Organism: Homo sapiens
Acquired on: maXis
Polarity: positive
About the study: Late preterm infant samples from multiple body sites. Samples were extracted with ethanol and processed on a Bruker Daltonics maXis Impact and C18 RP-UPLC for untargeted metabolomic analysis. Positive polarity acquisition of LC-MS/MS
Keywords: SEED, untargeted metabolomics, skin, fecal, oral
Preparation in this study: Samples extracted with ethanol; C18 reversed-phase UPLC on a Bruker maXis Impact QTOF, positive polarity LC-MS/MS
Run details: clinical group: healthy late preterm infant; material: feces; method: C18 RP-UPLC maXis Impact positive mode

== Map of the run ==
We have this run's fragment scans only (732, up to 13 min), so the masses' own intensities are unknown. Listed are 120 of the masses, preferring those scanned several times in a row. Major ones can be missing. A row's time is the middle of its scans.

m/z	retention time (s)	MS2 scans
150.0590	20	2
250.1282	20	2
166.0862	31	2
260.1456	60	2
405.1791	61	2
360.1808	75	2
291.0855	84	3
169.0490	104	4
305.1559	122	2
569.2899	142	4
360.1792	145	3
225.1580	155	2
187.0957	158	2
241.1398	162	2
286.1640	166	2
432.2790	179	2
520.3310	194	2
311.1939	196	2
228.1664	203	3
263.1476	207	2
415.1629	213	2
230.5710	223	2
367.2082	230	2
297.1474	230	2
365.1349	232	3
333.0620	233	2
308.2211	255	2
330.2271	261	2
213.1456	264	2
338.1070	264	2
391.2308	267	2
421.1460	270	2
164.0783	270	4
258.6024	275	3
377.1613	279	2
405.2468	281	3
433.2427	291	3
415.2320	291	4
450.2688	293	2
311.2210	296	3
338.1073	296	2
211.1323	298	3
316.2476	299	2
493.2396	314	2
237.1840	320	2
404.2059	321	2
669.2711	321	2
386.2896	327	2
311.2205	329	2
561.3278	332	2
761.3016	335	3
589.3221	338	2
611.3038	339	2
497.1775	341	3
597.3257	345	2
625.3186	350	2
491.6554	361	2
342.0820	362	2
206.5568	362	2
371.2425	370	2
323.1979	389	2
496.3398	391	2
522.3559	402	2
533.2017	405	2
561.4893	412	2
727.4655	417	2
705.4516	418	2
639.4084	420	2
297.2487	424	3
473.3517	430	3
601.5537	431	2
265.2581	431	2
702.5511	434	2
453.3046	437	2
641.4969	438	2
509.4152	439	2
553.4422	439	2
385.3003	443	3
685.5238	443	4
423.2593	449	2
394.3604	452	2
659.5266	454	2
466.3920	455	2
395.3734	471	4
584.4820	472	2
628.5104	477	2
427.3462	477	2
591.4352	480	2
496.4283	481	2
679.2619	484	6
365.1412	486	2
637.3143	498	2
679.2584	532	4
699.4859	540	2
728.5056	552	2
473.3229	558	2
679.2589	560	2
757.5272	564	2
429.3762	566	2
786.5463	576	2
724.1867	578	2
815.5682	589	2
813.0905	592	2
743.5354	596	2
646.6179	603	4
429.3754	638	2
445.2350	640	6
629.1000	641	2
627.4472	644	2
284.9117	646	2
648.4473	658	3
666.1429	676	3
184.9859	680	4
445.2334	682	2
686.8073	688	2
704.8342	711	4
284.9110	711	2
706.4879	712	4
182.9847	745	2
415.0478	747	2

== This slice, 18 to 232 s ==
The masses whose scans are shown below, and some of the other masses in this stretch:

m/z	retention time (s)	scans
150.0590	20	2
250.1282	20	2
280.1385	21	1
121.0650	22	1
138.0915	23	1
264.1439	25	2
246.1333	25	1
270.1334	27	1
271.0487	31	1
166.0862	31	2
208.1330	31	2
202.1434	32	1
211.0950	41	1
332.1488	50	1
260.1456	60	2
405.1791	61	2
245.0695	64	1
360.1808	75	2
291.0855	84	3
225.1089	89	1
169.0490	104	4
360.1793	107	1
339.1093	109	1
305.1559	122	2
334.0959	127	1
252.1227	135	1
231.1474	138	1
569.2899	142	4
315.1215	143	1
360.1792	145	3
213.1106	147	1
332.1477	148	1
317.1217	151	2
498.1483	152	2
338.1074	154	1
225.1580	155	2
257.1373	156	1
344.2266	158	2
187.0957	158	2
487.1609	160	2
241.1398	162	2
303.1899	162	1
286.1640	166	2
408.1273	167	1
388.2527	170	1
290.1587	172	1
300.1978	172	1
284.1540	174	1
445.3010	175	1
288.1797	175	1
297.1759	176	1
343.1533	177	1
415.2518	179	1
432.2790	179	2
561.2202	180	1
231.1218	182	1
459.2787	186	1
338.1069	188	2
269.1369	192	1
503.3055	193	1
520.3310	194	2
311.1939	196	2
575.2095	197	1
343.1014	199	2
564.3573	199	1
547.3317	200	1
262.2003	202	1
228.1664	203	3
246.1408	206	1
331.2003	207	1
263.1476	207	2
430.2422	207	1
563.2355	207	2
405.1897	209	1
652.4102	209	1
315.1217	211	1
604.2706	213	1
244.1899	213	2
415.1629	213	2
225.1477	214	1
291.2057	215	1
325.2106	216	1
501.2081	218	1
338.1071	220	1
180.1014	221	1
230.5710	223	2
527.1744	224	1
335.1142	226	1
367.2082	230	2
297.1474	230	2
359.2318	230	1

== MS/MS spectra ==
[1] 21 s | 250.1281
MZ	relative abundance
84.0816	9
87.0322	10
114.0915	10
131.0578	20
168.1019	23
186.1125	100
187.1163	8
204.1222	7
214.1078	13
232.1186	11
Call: Likely formula C10H19NO6 ([M+H]+, ion C10H20NO6+). Likely class: Carboxylic acids and derivatives.
Annotated peaks:
- 232.1186 = C10H18NO5+
- 214.1078 = C10H16NO4+
- 204.1222 = C9H18NO4+
- 186.1125 = C9H16NO3+
- 168.1019 = C9H14NO2+
- 114.0915 = C6H12NO+
- 84.0816 = C5H10N+
Possible structures for C10H19NO6 [M+H]+ (probability):
- CC(C)C(NCC(=O)C(O)C(O)CO)C(=O)O, p=0.30
- O=C(O)CCCCNCC1(O)OCC(O)C1O, p=0.08
- other, p=0.62

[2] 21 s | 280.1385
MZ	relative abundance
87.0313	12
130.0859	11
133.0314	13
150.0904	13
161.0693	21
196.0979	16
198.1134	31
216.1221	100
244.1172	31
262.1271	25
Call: Likely formula C11H21NO7 ([M+H]+, ion C11H22NO7+). Likely class: Carboxylic acids and derivatives.
Annotated peaks:
- 262.1271 = C11H20NO6+
- 244.1172 = C11H18NO5+
- 216.1221 = C10H18NO4+
- 198.1134 = C10H16NO3+
- 196.0979 = C10H14NO3+
- 150.0904 = C9H12NO+
- 130.0859 = C6H12NO2+
Possible structures for C11H21NO7 [M+H]+ (probability):
- CC(C)C(NCC(=O)C(O)C(O)C(O)CO)C(=O)O, p=0.22
- N-(1-Deoxy-1-fructosyl)valine, CC(C)C(NCC1(O)OC(CO)C(O)C1O)C(=O)O, p=0.20
- N-(1-deoxy-fructopyranos-1-yl)-valine betaine, CC(C)C(NCC1(O)OCC(O)C(O)C1O)C(=O)O, p=0.19
- CC(C)C(NC(C=O)C(O)C(O)C(O)CO)C(=O)O, p=0.08
- other, p=0.31

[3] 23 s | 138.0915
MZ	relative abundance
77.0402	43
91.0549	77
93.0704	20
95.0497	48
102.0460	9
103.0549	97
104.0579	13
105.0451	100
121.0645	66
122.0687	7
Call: Ion formula C8H12NO+; adduct and structure open. Likely class: Benzene and substituted derivatives.
Annotated peaks:
- 121.0645 = C8H9O+
- 103.0549 = C8H7+
- 95.0497 = C6H7O+
- 93.0704 = C7H9+
- 91.0549 = C7H7+
- 77.0402 = C6H5+

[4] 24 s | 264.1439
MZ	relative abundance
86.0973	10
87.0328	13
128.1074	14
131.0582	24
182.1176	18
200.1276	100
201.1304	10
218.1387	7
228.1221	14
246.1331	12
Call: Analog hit: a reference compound | CC(C)(C)C(N)C(=O)OCC(=O)C(O)C(O)C(O)CO | [M+H]+ | delta -30.0106 | -CH2O. That gives C11H21NO6 ([M+H]+). The link is tentative.
Annotated peaks:
- 246.1331 = C11H20NO5+
- 228.1221 = C11H18NO4+
- 218.1387 = C10H20NO4+
- 200.1276 = C10H18NO3+
- 182.1176 = C10H16NO2+
- 128.1074 = C7H14NO+
- 86.0973 = C5H12N+

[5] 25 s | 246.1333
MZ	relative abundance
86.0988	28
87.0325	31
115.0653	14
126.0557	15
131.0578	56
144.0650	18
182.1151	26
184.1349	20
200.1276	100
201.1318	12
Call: Elutes with scan 4, and together they fit one molecule, C11H21NO6, as [M+H]+ there and [M+H-H2O]+ here. That would make the ion C11H20NO5+.
Annotated peaks:
- 200.1276 = C10H18NO3+
- 184.1349 = C10H18NO2+
- 144.0650 = C6H10NO3+
- 126.0557 = C6H8NO2+
Possible structures for C11H19NO5 [M+H]+ (probability):
- CC(=O)CC(NC(CC(C)C)C(=O)O)C(=O)O (in silico), p=0.14
- other, p=0.86

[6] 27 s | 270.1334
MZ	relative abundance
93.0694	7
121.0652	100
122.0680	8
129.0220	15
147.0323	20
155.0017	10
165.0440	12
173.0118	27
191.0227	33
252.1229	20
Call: Likely formula C13H19NO5 ([M+H]+, ion C13H20NO5+).
Annotated peaks:
- 252.1229 = C13H18NO4+
- 121.0652 = C8H9O+
- 93.0694 = C7H9+

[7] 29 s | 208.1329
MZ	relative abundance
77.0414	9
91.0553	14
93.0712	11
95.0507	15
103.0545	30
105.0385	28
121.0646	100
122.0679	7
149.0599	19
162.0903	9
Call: Ion formula C12H18NO2+; adduct and structure open.
Annotated peaks:
- 162.0903 = C10H12NO+
- 149.0599 = C9H9O2+
- 121.0646 = C8H9O+
- 103.0545 = C8H7+
- 95.0507 = C6H7O+
- 93.0712 = C7H9+
- 91.0553 = C7H7+

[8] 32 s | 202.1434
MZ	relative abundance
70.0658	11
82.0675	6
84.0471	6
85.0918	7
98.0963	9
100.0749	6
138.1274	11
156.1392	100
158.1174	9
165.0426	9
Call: Likely formula C10H19NO3 ([M+H]+, ion C10H20NO3+). Likely class: Carboxylic acids and derivatives.
Annotated peaks:
- 158.1174 = C8H16NO2+
- 156.1392 = C9H18NO+
- 138.1274 = C9H16N+
- 100.0749 = C5H10NO+
- 98.0963 = C6H12N+
- 70.0658 = C4H8N+
Possible structures for C10H19NO3 [M+H]+ (probability):
- CC(=O)C(C)NC(CC(C)C)C(=O)O (in silico), p=0.08
- CCC(C)C(NC(C)C(C)=O)C(=O)O (in silico), p=0.07
- other, p=0.85

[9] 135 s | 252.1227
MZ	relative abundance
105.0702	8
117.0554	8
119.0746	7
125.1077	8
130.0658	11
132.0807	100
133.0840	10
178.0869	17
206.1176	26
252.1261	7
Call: Likely formula C13H17NO4 ([M+H]+, ion C13H18NO4+). Likely class: Carboxylic acids and derivatives.
Annotated peaks:
- 252.1261 = C13H18NO4+ precursor
- 206.1176 = C12H16NO2+
- 178.0869 = C10H12NO2+
- 132.0807 = C9H10N+
- 130.0658 = C9H8N+
- 117.0554 = C5H9O3+
- 105.0702 = C8H9+
Possible structures for C13H17NO4 [M+H]+ (probability):
- 2-[(2-ethoxy-2-oxoethyl)amino]-3-phenylpropanoic acid, CCOC(=O)CNC(Cc1ccccc1)C(=O)O, p=0.21
- other, p=0.79

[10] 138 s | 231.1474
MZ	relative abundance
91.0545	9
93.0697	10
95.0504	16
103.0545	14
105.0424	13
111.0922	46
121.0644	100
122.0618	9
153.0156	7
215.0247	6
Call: By mass alone: 111.0922 C6H11N2+, 103.0545 C8H7+, 95.0504 C6H7O+, 91.0545 C7H7+. Candidate ion formulas, none certain: C14H19N2O+ 0.24. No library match.

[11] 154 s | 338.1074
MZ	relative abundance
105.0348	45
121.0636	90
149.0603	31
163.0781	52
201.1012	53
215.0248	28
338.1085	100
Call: [M+Na]+ of C18H18O5; best candidate, uncertain: Diethylene glycol dibenzoate, O=C(OCCOCCOC(=O)c1ccccc1)c1ccccc1. The selected precursor is its M+1 isotope peak.

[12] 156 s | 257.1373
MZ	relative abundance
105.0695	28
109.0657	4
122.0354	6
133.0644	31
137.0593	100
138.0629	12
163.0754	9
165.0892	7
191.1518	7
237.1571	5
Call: [M+H]+ of C13H20O5; best candidate, uncertain: 2-[4-(3-Hydroxypropyl)-2-methoxyphenoxy]-1,3-propanediol, COc1cc(CCCO)ccc1OC(CO)CO.
Annotated peaks:
- 163.0754 = C10H11O2+
- 137.0593 = C8H9O2+
- 133.0644 = C9H9O+
- 109.0657 = C7H9O+
- 105.0695 = C8H9+
Possible structures for C13H20O5 [M+H]+ (probability):
- 2-[4-(3-Hydroxypropyl)-2-methoxyphenoxy]-1,3-propanediol, COc1cc(CCCO)ccc1OC(CO)CO, p=0.61
- other, p=0.39

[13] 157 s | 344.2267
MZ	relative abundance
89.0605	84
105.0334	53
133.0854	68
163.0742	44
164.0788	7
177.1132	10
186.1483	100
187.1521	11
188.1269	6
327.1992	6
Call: Ion formula probably C14H34NO8+. Likely class: Organooxygen compounds.
Annotated peaks:
- 327.1992 = C14H31O8+
- 188.1269 = C9H18NO3+
- 186.1483 = C10H20NO2+
- 177.1132 = C8H17O4+
- 163.0742 = C10H11O2+
- 133.0854 = C6H13O3+
- 105.0334 = C7H5O+
- 89.0605 = C4H9O2+

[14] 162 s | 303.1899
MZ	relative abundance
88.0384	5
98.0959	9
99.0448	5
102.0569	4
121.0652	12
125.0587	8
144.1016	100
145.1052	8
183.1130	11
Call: Likely formula C14H26N2O5 ([M+H]+, ion C14H27N2O5+). Likely class: Carboxylic acids and derivatives.
Annotated peaks:
- 183.1130 = C9H15N2O2+
- 144.1016 = C7H14NO2+
- 125.0587 = C7H9O2+
- 121.0652 = C8H9O+
- 99.0448 = C5H7O2+
- 98.0959 = C6H12N+
- 88.0384 = C3H6NO2+

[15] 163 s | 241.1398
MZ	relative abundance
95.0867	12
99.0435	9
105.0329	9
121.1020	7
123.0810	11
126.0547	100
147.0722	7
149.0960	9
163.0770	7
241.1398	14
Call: By mass alone: 121.1020 C9H13+, 95.0867 C7H11+. No formula scored well. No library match.

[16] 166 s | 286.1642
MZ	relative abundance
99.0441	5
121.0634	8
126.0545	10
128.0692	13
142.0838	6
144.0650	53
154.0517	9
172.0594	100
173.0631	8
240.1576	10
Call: Likely formula C14H23NO5 ([M+H]+, ion C14H24NO5+). Likely class: Carboxylic acids and derivatives.
Annotated peaks:
- 240.1576 = C13H22NO3+
- 172.0594 = C7H10NO4+
- 144.0650 = C6H10NO3+
- 126.0545 = C6H8NO2+
- 121.0634 = C8H9O+
- 99.0441 = C5H7O2+

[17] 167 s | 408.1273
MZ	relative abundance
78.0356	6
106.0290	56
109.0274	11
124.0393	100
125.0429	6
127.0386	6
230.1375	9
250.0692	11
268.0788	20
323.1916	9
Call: Likely formula C19H21NO9 ([M+H]+, ion C19H22NO9+). Likely class: Organooxygen compounds.
Annotated peaks:
- 127.0386 = C6H7O3+
- 124.0393 = C6H6NO2+
- 109.0274 = C6H5O2+
- 106.0290 = C6H4NO+

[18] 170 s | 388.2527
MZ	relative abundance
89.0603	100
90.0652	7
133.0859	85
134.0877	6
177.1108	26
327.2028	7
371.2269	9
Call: Likely Octaethylene glycol, OCCOCCOCCOCCOCCOCCOCCOCCO (C16H34O9, [M+NH4]+). Likely class: Organooxygen compounds.
Annotated peaks:
- 371.2269 = C16H35O9+
- 327.2028 = C14H31O8+ from *OCCOCCOCCOCCOCCOCCOCCO
- 177.1108 = C8H17O4+ from *CCOCCOCCOCCO
- 133.0859 = C6H13O3+ from *CCOCCOCCO
- 89.0603 = C4H9O2+ from *CCOCCO
Possible structures for C16H34O9 [M+NH4]+ (probability):
- Octaethylene glycol, OCCOCCOCCOCCOCCOCCOCCOCCO, p=0.88
- other, p=0.12

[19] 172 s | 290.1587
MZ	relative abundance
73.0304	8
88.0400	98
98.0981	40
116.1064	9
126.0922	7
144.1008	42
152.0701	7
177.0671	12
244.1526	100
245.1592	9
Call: Likely formula C13H23NO6 ([M+H]+, ion C13H24NO6+). Likely class: Carboxylic acids and derivatives.
Annotated peaks:
- 244.1526 = C12H22NO4+
- 152.0701 = C8H10NO2+
- 144.1008 = C7H14NO2+
- 126.0922 = C7H12NO+
- 116.1064 = C6H14NO+
- 98.0981 = C6H12N+
- 88.0400 = C3H6NO2+

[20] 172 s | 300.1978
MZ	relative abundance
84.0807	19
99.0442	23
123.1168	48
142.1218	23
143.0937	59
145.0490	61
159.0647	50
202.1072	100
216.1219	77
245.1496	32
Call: By mass alone: 84.0807 C5H10N+. Often a marker: 84.0807 (lysine or pipecolate immonium); isomers are possible. No formula scored well. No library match.

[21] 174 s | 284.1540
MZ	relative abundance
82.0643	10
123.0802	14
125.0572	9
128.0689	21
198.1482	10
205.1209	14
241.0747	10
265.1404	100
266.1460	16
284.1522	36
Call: No formula scored well. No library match.

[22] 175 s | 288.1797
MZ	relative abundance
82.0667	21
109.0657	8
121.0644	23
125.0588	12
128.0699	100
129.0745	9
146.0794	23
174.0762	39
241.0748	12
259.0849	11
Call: Likely formula C14H25NO5 ([M+H]+, ion C14H26NO5+).
Annotated peaks:
- 174.0762 = C7H12NO4+
- 128.0699 = C6H10NO2+
- 125.0588 = C7H9O2+
- 121.0644 = C8H9O+
- 109.0657 = C7H9O+
- 82.0667 = C5H8N+

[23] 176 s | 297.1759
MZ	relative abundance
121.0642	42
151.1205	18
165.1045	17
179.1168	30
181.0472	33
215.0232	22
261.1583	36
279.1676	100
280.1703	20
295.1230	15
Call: Precursor loses H2O to 279.1676. No formula scored well. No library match.

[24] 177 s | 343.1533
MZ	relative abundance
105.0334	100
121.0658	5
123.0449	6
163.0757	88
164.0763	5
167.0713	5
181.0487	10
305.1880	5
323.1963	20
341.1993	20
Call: [M+H]+ of C20H22O5; probably Di(propylene glycol) dibenzoate, CC(COCC(C)OC(=O)c1ccccc1)OC(=O)c1ccccc1 or a near isomer. Likely class: Benzene and substituted derivatives.
Annotated peaks:
- 181.0487 = C9H9O4+
- 167.0713 = C9H11O3+
- 163.0757 = C10H11O2+
- 123.0449 = C7H7O2+
- 121.0658 = C8H9O+
- 105.0334 = C7H5O+
Possible structures for C20H22O5 [M+H]+ (probability):
- Di(propylene glycol) dibenzoate, CC(COCC(C)OC(=O)c1ccccc1)OC(=O)c1ccccc1, p=0.20
- 2-(2-benzoyloxypropoxy)propyl benzoate, CC(COC(=O)c1ccccc1)OCC(C)OC(=O)c1ccccc1, p=0.10
- 3-(3-benzoyloxypropoxy)propyl benzoate, O=C(OCCCOCCCOC(=O)c1ccccc1)c1ccccc1, p=0.09
- 2-(1-benzoyloxypropan-2-yloxy)propyl benzoate, CC(COC(=O)c1ccccc1)OC(C)COC(=O)c1ccccc1, p=0.08
- other, p=0.53

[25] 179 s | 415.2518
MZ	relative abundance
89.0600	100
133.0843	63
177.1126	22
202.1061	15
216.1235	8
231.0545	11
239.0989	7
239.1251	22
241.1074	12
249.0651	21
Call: Likely Nonaethylene glycol, OCCOCCOCCOCCOCCOCCOCCOCCOCCO (C18H38O10, [M+H]+). Some main peaks are unassigned, so the spectrum may be mixed.

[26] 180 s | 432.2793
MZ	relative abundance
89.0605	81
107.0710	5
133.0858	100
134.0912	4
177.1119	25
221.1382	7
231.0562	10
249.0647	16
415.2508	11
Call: Appears at about the same time as scan 25, and together they fit one molecule, C18H38O10, as [M+H]+ there and [M+NH4]+ here. Likely Nonaethylene glycol, OCCOCCOCCOCCOCCOCCOCCOCCOCCO (C18H38O10, [M+NH4]+). Likely class: Organooxygen compounds.
Annotated peaks:
- 415.2508 = C18H39O10+
- 221.1382 = C10H21O5+ from *CCOCCOCCOCCOCCO
- 177.1119 = C8H17O4+ from *CCOCCOCCOCCO
- 133.0858 = C6H13O3+ from *CCOCCOCCO
- 107.0710 = C4H11O3+ from *OCCOCCO
- 89.0605 = C4H9O2+ from *CCOCCO
Possible structures for C18H38O10 [M+NH4]+ (probability):
- Nonaethylene glycol, OCCOCCOCCOCCOCCOCCOCCOCCOCCO, p=0.84
- other, p=0.16

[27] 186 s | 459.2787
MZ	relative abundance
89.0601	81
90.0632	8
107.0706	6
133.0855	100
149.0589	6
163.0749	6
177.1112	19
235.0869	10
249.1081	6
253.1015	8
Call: Ion formula C20H43O11+; adduct and structure open. Likely class: Organooxygen compounds.
Annotated peaks:
- 177.1112 = C8H17O4+
- 163.0749 = C10H11O2+
- 149.0589 = C9H9O2+
- 133.0855 = C6H13O3+
- 107.0706 = C4H11O3+
- 89.0601 = C4H9O2+

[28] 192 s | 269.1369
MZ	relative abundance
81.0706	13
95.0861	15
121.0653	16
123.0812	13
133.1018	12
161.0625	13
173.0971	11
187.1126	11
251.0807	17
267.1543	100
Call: Ion formula probably C14H21O5+. A better scan would help confirm this. Some main peaks are unassigned, so the spectrum may be mixed.

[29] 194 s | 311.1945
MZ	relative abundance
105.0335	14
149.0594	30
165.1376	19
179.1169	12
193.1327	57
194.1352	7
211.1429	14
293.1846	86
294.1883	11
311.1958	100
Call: Ion formula probably C16H27N2O4+.
Annotated peaks:
- 311.1958 = C16H27N2O4+ precursor
- 293.1846 = C16H25N2O3+
- 211.1429 = C11H19N2O2+
- 193.1327 = C11H17N2O+
- 179.1169 = C10H15N2O+
- 165.1376 = C10H17N2+
- 149.0594 = C9H9O2+
- 105.0335 = C7H5O+

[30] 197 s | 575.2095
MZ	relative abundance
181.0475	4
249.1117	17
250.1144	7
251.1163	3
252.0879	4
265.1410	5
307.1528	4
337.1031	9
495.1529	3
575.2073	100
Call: [M+Na]+ of C27H36O12; probably Lyoniside, COc1cc(C2c3c(cc(OC)c(O)c3OC)CC(CO)C2COC2OCC(O)C(O)C2O)cc(OC)c1O or a near isomer.
Annotated peaks:
- 575.2073 = C27H36NaO12+ precursor
- 495.1529 = C23H27O12+
- 337.1031 = C18H18NaO5+
- 265.1410 = C13H22NaO4+
- 181.0475 = C7H10NaO4+
Possible structures for C27H36O12 [M+Na]+ (probability):
- Lyoniside, COc1cc(C2c3c(cc(OC)c(O)c3OC)CC(CO)C2COC2OCC(O)C(O)C2O)cc(OC)c1O, p=0.41
- other, p=0.59

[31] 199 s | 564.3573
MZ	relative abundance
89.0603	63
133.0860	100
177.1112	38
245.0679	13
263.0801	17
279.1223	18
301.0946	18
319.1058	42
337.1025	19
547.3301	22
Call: Likely dodecaethylene glycol, OCCOCCOCCOCCOCCOCCOCCOCCOCCOCCOCCOCCO (C24H50O13, [M+NH4]+). Likely class: Organooxygen compounds.
Annotated peaks:
- 547.3301 = C24H51O13+
- 279.1223 = C15H19O5+
- 177.1112 = C8H17O4+ from *CCOCCOCCOCCO
- 133.0860 = C6H13O3+ from *CCOCCOCCO
- 89.0603 = C4H9O2+ from *CCOCCO
Possible structures for C24H50O13 [M+NH4]+ (probability):
- dodecaethylene glycol, OCCOCCOCCOCCOCCOCCOCCOCCOCCOCCOCCOCCO, p=0.80
- other, p=0.20

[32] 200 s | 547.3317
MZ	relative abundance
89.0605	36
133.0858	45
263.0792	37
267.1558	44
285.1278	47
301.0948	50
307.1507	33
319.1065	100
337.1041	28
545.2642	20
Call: Elutes with scan 31, and together they fit one molecule, C24H50O13, as [M+NH4]+ there and [M+H]+ here. So this ion is probably C24H51O13+.

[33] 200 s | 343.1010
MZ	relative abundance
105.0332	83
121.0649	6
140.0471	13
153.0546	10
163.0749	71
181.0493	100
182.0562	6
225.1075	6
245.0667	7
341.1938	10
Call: [M+H-H2O]+ of C15H20O10; a weak lead is COc1cc(C(=O)OCC2OC(O)C(O)C(O)C2O)cc(OC)c1O or something close to it.
Annotated peaks:
- 245.0667 = C10H13O7+
- 181.0493 = C9H9O4+
- 163.0749 = C10H11O2+
- 153.0546 = C8H9O3+
- 121.0649 = C8H9O+
- 105.0332 = C7H5O+
Possible structures for C15H20O10 [M+H-H2O]+ (probability):
- COc1cc(C(=O)OCC2OC(O)C(O)C(O)C2O)cc(OC)c1O, p=0.42
- Benzoic acid + 1O, 2MeO, O-Hex, COc1cc(C(=O)OC2OC(CO)C(O)C(O)C2O)cc(OC)c1O, p=0.08
- COc1cc(C(=O)OC2C(O)OC(CO)C(O)C2O)cc(OC)c1O, p=0.03
- COc1cc(C(=O)OC2C(O)C(O)OC(CO)C2O)cc(OC)c1O (in silico), p=0.03
- other, p=0.44

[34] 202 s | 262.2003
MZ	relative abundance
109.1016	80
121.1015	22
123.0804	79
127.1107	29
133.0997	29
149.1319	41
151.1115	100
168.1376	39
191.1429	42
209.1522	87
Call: Ion formula C13H28NO4+; adduct and structure open.
Annotated peaks:
- 209.1522 = C13H21O2+
- 191.1429 = C13H19O+
- 168.1376 = C10H18NO+
- 151.1115 = C10H15O+
- 149.1319 = C11H17+
- 127.1107 = C8H15O+
- 123.0804 = C8H11O+
- 121.1015 = C9H13+
- 109.1016 = C8H13+

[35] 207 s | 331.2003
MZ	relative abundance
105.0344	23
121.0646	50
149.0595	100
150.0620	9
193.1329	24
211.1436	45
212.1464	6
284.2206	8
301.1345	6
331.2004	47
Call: Likely formula C19H26N2O3 ([M+H]+, ion C19H27N2O3+).
Annotated peaks:
- 331.2004 = C19H27N2O3+ precursor
- 211.1436 = C11H19N2O2+
- 193.1329 = C11H17N2O+
- 149.0595 = C9H9O2+
- 121.0646 = C8H9O+
- 105.0344 = C7H5O+

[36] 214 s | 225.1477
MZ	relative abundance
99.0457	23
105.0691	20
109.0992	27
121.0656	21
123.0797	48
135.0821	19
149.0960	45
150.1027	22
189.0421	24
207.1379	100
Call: Ion formula C13H21O3+; adduct and structure open.
Annotated peaks:
- 207.1379 = C13H19O2+
- 149.0960 = C10H13O+
- 135.0821 = C9H11O+
- 123.0797 = C8H11O+
- 121.0656 = C8H9O+
- 105.0691 = C8H9+
- 99.0457 = C5H7O2+

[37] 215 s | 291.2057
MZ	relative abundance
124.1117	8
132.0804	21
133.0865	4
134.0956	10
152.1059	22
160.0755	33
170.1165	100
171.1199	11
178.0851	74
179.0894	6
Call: Ion formula probably C17H27N2O2+.
Annotated peaks:
- 178.0851 = C10H12NO2+
- 170.1165 = C9H16NO2+
- 160.0755 = C10H10NO+
- 152.1059 = C9H14NO+
- 134.0956 = C9H12N+
- 132.0804 = C9H10N+
- 124.1117 = C8H14N+

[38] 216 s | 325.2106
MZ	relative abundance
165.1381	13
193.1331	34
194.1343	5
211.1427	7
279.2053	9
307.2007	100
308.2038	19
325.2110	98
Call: Likely formula C17H28N2O4 ([M+H]+, ion C17H29N2O4+).
Annotated peaks:
- 325.2110 = C17H29N2O4+ precursor
- 307.2007 = C17H27N2O3+
- 279.2053 = C16H27N2O2+
- 211.1427 = C11H19N2O2+
- 193.1331 = C11H17N2O+
- 165.1381 = C10H17N2+

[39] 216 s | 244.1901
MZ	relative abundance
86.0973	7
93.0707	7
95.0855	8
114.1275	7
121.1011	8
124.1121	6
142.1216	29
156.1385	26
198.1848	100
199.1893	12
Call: Likely formula C13H25NO3 ([M+H]+, ion C13H26NO3+). Likely class: Carboxylic acids and derivatives.
Annotated peaks:
- 198.1848 = C12H24NO+
- 156.1385 = C9H18NO+
- 142.1216 = C8H16NO+
- 124.1121 = C8H14N+
- 121.1011 = C9H13+
- 114.1275 = C7H16N+
- 95.0855 = C7H11+
- 93.0707 = C7H9+
- 86.0973 = C5H12N+

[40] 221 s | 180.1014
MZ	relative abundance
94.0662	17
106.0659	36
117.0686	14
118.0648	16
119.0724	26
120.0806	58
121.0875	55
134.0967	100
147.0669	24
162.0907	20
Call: Likely formula C10H13NO2 ([M+H]+, ion C10H14NO2+). A better scan would help confirm this.
Annotated peaks:
- 162.0907 = C10H12NO+
- 134.0967 = C9H12N+
- 120.0806 = C8H10N+
- 118.0648 = C8H8N+
- 117.0686 = C9H9+
- 106.0659 = C7H8N+
- 94.0662 = C6H8N+

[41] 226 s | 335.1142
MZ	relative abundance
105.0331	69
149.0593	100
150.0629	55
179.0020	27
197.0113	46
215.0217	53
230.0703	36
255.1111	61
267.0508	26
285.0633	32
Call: Reads as calcium adduct ion (CaC16H23O5+).

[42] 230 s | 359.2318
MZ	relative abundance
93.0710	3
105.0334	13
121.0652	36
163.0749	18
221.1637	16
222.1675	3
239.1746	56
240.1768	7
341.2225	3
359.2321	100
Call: Likely formula C21H30N2O3 ([M+H]+, ion C21H31N2O3+).
Annotated peaks:
- 359.2321 = C21H31N2O3+ precursor
- 341.2225 = C21H29N2O2+
- 239.1746 = C13H23N2O2+
- 221.1637 = C13H21N2O+
- 163.0749 = C10H11O2+
- 121.0652 = C8H9O+
- 105.0334 = C7H5O+
- 93.0710 = C7H9+

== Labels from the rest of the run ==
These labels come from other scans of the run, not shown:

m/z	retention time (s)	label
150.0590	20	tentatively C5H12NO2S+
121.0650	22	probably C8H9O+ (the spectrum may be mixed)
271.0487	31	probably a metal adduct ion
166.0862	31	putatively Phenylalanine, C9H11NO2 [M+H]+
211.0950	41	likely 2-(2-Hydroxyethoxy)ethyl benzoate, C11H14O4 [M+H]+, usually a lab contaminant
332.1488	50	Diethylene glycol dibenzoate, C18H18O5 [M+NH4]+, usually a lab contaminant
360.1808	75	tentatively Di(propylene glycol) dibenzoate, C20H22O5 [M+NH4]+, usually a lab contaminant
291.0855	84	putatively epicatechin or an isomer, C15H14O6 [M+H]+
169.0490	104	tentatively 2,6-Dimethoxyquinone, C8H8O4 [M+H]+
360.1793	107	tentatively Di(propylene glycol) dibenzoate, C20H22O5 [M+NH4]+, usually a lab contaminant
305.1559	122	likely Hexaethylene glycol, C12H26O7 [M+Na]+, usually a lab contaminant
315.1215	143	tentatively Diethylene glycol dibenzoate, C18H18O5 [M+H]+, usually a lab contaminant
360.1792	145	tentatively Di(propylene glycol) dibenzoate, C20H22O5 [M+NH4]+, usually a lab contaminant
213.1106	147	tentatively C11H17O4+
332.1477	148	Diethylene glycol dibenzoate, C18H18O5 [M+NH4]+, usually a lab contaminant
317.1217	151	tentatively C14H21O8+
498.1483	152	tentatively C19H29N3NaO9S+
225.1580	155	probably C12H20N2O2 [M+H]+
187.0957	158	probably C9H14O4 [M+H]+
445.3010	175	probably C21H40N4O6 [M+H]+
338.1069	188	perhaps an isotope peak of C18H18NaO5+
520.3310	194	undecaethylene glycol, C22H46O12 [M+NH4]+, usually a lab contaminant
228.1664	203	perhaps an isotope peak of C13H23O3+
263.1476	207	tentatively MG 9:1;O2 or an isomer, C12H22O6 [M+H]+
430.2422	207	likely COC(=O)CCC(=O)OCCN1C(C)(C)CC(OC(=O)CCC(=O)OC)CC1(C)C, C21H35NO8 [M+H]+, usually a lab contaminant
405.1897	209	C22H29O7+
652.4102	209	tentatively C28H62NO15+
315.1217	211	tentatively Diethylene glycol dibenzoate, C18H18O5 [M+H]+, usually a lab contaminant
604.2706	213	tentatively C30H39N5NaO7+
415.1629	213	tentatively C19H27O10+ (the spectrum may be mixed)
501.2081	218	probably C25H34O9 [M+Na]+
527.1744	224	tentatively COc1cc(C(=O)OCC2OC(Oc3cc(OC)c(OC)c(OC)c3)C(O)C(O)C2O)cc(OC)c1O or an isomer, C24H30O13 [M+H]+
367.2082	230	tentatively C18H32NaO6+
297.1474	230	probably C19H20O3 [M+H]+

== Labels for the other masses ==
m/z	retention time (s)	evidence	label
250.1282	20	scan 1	probably C10H19NO6 [M+H]+
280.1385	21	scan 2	probably C11H21NO7 [M+H]+
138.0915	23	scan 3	C8H12NO+
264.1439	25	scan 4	probably C11H21NO6 [M+H]+
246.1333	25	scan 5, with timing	probably [M+H-H2O]+ of the molecule that gives 264.1439 (C11H21NO6)
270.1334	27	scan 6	probably C13H19NO5 [M+H]+
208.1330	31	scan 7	C12H18NO2+
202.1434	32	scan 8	probably C10H19NO3 [M+H]+
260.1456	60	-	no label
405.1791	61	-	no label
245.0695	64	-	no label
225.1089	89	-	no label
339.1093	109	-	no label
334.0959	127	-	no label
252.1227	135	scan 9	probably C13H17NO4 [M+H]+
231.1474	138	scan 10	no label
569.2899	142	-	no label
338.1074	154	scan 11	perhaps an isotope peak of C18H18NaO5+
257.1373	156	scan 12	tentatively 2-[4-(3-Hydroxypropyl)-2-methoxyphenoxy]-1,3-propanediol, C13H20O5 [M+H]+
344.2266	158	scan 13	tentatively C14H34NO8+
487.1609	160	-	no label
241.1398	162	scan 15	no label
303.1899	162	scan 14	probably C14H26N2O5 [M+H]+
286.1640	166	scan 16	probably C14H23NO5 [M+H]+
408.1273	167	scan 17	probably C19H21NO9 [M+H]+
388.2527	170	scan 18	likely Octaethylene glycol, C16H34O9 [M+NH4]+, usually a lab contaminant
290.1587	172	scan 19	probably C13H23NO6 [M+H]+
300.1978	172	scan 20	no label
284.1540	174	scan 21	no label
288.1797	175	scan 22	probably C14H25NO5 [M+H]+
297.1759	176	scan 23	no label
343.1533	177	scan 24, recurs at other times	likely Di(propylene glycol) dibenzoate or an isomer, C20H22O5 [M+H]+, usually a lab contaminant (perhaps background, or a peak's tail)
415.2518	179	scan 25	likely Nonaethylene glycol, C18H38O10 [M+H]+ (the spectrum may be mixed), usually a lab contaminant
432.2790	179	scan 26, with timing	probably [M+NH4]+ of the molecule that gives 415.2518 (likely Nonaethylene glycol), usually a lab contaminant
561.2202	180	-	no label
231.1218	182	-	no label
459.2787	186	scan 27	C20H43O11+
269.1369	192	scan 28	tentatively C14H21O5+ (the spectrum may be mixed)
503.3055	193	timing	probably [M+H]+ of the molecule that gives 520.3310 (undecaethylene glycol), usually a lab contaminant
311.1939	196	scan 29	tentatively C16H27N2O4+
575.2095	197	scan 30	likely Lyoniside or an isomer, C27H36O12 [M+Na]+
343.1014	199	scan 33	tentatively COc1cc(C(=O)OCC2OC(O)C(O)C(O)C2O)cc(OC)c1O or an isomer, C15H20O10 [M+H-H2O]+
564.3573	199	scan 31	likely dodecaethylene glycol, C24H50O13 [M+NH4]+, usually a lab contaminant
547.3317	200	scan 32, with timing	probably [M+H]+ of the molecule that gives 564.3573 (likely dodecaethylene glycol), usually a lab contaminant
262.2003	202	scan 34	C13H28NO4+
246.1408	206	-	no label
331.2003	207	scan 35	probably C19H26N2O3 [M+H]+
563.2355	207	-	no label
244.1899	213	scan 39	probably C13H25NO3 [M+H]+
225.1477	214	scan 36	C13H21O3+
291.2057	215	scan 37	tentatively C17H27N2O2+
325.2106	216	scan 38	probably C17H28N2O4 [M+H]+
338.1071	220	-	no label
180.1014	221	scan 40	probably C10H13NO2 [M+H]+
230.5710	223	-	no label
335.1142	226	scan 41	probably a calcium adduct ion
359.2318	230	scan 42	probably C21H30N2O3 [M+H]+

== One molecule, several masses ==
- At 25 s, 2 masses probably come from one molecule, C11H21NO6: 264.1439 [M+H]+ and 246.1333 [M+H-H2O]+.
- At 179 s, 2 masses probably come from one molecule, likely Nonaethylene glycol (C18H38O10), usually a lab contaminant: 415.2518 [M+H]+ and 432.2790 [M+NH4]+.
- At 194 s, 2 masses probably come from one molecule, undecaethylene glycol (C22H46O12), usually a lab contaminant: 520.3310 [M+NH4]+ and 503.3055 [M+H]+.
- At 199 s, 2 masses probably come from one molecule, likely dodecaethylene glycol (C24H50O13), usually a lab contaminant: 564.3573 [M+NH4]+ and 547.3317 [M+H]+.